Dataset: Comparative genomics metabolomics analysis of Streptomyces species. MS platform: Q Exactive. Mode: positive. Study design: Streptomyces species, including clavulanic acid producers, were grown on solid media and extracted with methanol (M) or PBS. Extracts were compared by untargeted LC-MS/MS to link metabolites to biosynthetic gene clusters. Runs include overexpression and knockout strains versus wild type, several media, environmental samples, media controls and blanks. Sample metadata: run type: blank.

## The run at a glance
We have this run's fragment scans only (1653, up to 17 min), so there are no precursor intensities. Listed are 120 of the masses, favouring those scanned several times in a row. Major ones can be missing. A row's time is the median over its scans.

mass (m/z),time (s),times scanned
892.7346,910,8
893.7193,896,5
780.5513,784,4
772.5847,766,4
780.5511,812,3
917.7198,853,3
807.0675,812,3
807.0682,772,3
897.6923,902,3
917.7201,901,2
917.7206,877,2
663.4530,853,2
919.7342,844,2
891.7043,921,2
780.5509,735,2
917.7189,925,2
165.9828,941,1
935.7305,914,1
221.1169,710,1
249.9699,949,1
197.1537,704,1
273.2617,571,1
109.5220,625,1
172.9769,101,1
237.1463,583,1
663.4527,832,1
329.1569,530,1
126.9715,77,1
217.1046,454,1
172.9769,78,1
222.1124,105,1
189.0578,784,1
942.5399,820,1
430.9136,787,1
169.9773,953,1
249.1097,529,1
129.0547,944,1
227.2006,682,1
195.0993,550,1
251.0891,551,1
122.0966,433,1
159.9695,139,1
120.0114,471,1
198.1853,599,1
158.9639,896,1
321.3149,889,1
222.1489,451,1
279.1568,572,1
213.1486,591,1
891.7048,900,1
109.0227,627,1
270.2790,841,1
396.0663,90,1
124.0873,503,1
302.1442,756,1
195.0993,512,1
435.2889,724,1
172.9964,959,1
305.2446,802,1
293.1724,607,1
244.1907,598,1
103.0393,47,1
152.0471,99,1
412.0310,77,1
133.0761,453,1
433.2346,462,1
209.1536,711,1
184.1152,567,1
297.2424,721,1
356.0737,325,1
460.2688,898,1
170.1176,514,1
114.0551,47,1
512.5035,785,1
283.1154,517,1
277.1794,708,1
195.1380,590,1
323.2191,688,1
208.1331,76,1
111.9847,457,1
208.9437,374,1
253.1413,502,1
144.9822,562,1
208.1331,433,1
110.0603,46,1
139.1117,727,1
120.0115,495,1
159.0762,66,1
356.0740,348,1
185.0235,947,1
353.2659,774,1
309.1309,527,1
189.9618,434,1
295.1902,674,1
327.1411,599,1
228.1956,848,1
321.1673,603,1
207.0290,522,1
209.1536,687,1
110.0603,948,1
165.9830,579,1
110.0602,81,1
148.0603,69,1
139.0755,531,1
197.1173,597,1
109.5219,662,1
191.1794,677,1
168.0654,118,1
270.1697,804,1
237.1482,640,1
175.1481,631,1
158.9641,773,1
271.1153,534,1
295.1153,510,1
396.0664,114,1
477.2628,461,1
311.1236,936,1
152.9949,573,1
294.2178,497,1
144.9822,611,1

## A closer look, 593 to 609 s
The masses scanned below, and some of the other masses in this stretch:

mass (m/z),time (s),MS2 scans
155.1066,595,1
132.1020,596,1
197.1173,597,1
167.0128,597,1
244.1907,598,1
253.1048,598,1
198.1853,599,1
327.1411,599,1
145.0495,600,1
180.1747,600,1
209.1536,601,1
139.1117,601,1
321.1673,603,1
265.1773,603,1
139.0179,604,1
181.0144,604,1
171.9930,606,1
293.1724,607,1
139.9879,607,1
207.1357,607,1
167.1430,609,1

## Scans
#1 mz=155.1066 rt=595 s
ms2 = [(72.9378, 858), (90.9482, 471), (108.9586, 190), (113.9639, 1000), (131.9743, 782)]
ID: The ion is C9H15O2+. A better scan would help confirm this. Some main peaks are unassigned, so the spectrum may be mixed.

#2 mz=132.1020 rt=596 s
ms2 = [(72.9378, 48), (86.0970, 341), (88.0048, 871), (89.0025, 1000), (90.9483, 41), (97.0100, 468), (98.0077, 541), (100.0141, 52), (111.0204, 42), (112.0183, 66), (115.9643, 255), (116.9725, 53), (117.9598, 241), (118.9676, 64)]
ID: Likely formula C6H13NO2 ([M+H]+, ion C6H14NO2+). Some main peaks are unassigned, so the spectrum may be mixed.

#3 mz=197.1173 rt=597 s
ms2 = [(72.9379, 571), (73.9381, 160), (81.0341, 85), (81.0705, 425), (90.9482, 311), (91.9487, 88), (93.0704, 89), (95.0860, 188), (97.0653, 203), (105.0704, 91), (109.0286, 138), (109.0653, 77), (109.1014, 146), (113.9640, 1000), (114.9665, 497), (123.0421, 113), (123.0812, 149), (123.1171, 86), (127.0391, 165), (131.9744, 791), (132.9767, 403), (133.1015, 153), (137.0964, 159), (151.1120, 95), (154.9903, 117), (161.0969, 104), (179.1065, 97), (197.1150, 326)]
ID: Ion formula probably C11H17O3+. A better scan would help confirm this. Some main peaks are unassigned, so the spectrum may be mixed.

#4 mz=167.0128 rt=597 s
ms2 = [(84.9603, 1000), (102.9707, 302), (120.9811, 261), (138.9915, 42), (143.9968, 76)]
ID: Reads as inorganic or metal-containing ion.

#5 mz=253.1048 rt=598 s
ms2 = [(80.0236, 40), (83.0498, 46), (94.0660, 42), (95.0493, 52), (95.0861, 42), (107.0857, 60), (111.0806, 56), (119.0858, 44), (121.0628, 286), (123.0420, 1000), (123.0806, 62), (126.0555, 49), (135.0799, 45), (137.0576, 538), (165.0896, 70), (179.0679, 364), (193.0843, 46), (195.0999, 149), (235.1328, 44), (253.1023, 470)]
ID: Likely formula C11H18O5 ([M+Na]+, ion C11H18NaO5+).
Assigned peaks:
  83.0498 C5H7O+
  95.0493 C6H7O+
  95.0861 C7H11+
  107.0857 C8H11+
  111.0806 C7H11O+
  119.0858 C9H11+
  121.0628 C6H10NaO+
  123.0420 C5H8NaO2+
  123.0806 C8H11O+
  137.0576 C6H10NaO2+
  165.0896 C8H14NaO2+
  179.0679 C8H12NaO3+
  193.0843 C9H14NaO3+
  195.0999 C9H16NaO3+

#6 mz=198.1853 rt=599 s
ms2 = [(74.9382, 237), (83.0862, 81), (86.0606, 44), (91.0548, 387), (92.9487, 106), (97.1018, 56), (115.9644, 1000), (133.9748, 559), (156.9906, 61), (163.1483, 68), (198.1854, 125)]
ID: The ion is C12H24NO+. Some main peaks are unassigned, so the spectrum may be mixed.

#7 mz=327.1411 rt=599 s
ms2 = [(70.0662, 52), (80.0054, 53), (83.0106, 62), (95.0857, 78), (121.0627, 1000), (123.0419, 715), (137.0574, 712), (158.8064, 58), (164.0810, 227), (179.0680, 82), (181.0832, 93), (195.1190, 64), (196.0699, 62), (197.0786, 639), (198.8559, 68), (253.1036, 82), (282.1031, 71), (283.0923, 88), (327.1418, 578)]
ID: Likely formula C14H24O7 ([M+Na]+, ion C14H24NaO7+).
Assigned peaks:
  83.0106 C2H4NaO2+
  95.0857 C7H11+
  121.0627 C6H10NaO+
  123.0419 C5H8NaO2+
  137.0574 C6H10NaO2+
  179.0680 C8H12NaO3+
  197.0786 C8H14NaO4+
  327.1418 C14H24NaO7+ (precursor)

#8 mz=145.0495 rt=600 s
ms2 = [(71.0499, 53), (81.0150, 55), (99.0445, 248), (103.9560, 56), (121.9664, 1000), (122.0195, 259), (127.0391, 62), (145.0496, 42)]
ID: The ion is C6H9O4+. Some main peaks are unassigned, so the spectrum may be mixed.

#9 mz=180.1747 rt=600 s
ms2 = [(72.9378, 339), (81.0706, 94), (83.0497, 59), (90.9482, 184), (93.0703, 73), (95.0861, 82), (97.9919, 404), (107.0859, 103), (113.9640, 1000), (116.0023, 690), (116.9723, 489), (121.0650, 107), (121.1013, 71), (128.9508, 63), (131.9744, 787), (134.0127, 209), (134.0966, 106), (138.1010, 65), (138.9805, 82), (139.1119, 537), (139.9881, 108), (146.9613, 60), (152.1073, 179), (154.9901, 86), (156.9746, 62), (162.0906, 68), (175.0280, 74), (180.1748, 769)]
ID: The ion is C12H22N+. Another ion of the same compound would help confirm this. Some main peaks are unassigned, so the spectrum may be mixed.

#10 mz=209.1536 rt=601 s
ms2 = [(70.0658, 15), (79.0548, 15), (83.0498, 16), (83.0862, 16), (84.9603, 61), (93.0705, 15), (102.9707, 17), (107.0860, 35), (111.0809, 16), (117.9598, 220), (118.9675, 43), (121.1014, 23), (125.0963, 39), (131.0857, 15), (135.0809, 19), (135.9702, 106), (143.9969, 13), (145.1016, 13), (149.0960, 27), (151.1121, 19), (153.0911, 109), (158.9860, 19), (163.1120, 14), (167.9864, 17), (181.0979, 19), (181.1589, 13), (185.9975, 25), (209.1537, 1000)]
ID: Likely formula C13H20O2 ([M+H]+, ion C13H21O2+).

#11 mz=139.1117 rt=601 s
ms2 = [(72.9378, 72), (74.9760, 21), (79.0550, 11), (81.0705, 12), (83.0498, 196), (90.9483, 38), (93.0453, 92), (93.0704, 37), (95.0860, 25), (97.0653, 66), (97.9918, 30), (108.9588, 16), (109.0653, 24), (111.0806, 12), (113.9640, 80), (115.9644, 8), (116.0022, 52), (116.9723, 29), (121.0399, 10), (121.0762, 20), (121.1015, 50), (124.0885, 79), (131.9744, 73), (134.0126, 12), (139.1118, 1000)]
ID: Likely formula C9H14O ([M+H]+, ion C9H15O+).

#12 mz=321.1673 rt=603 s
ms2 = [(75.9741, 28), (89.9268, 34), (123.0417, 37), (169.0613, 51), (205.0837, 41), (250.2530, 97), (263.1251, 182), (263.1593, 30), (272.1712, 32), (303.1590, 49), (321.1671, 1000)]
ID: The ion is C16H26NaO5+. Another ion of the same compound would help confirm this.

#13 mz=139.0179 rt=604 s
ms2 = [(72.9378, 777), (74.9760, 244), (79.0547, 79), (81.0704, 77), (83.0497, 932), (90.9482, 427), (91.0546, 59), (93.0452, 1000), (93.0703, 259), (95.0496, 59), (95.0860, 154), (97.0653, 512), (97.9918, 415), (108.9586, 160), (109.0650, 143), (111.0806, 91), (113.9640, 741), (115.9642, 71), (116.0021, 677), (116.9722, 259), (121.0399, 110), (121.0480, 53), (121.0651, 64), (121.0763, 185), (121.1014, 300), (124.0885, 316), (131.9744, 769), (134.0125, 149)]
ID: Reads as inorganic or metal-containing ion. A better scan would help confirm this.

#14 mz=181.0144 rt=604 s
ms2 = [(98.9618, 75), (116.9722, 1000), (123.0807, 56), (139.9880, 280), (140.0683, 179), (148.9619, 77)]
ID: Reads as inorganic or metal-containing ion.

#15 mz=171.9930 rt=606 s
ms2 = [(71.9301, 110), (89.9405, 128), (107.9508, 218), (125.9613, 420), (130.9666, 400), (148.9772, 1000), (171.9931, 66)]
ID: Reads as inorganic or metal-containing ion.

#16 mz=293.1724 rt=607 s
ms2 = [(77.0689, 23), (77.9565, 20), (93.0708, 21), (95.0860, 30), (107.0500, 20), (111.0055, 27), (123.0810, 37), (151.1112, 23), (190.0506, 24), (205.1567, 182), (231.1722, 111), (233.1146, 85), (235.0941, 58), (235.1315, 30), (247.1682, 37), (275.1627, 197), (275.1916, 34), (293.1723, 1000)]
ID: Likely formula C15H26O4 ([M+Na]+, ion C15H26NaO4+).
Assigned peaks:
  93.0708 C7H9+
  95.0860 C7H11+
  107.0500 C7H7O+
  111.0055 C3H4NaO3+
  123.0810 C8H11O+
  205.1567 C12H22NaO+
  231.1722 C14H24NaO+
  235.1315 C12H20NaO3+
  247.1682 C14H24NaO2+
  275.1627 C15H24NaO3+
  293.1723 C15H26NaO4+ (precursor)

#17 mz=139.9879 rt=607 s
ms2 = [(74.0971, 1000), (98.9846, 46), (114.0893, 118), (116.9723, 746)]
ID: Reads as inorganic or metal-containing ion. A better scan would help confirm this.

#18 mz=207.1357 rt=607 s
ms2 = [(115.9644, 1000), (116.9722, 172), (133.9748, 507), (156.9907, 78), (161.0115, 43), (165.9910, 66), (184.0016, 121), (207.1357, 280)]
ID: Ion formula probably C11H20NaO2+. Another ion of the same compound would help confirm this. Some main peaks are unassigned, so the spectrum may be mixed.

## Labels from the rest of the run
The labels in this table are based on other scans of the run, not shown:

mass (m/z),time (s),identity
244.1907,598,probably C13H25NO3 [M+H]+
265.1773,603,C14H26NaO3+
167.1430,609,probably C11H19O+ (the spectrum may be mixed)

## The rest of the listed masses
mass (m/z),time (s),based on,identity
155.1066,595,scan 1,probably C9H15O2+ (the spectrum may be mixed)
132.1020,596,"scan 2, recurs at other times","probably C6H13NO2 [M+H]+ (the spectrum may be mixed) (perhaps background, or a peak's tail)"
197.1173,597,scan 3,tentatively C11H17O3+ (the spectrum may be mixed)
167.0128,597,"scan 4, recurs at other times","probably an inorganic or metal-containing ion (perhaps background, or a peak's tail)"
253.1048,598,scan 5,probably C11H18O5 [M+Na]+
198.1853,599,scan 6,probably C12H24NO+ (the spectrum may be mixed)
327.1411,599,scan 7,probably C14H24O7 [M+Na]+
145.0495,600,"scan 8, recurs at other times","probably C6H9O4+ (the spectrum may be mixed) (perhaps background, or a peak's tail)"
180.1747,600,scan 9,probably C12H22N+ (the spectrum may be mixed)
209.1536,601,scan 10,probably C13H20O2 [M+H]+
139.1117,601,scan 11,probably C9H14O [M+H]+
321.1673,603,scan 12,probably C16H26NaO5+
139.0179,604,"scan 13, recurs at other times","probably an inorganic or metal-containing ion (perhaps background, or a peak's tail)"
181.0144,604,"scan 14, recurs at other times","probably an inorganic or metal-containing ion (perhaps background, or a peak's tail)"
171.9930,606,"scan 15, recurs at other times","probably an inorganic or metal-containing ion (perhaps background, or a peak's tail)"
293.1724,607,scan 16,probably C15H26O4 [M+Na]+
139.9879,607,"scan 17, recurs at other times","probably an inorganic or metal-containing ion (perhaps background, or a peak's tail)"
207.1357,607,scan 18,tentatively C11H20NaO2+ (the spectrum may be mixed)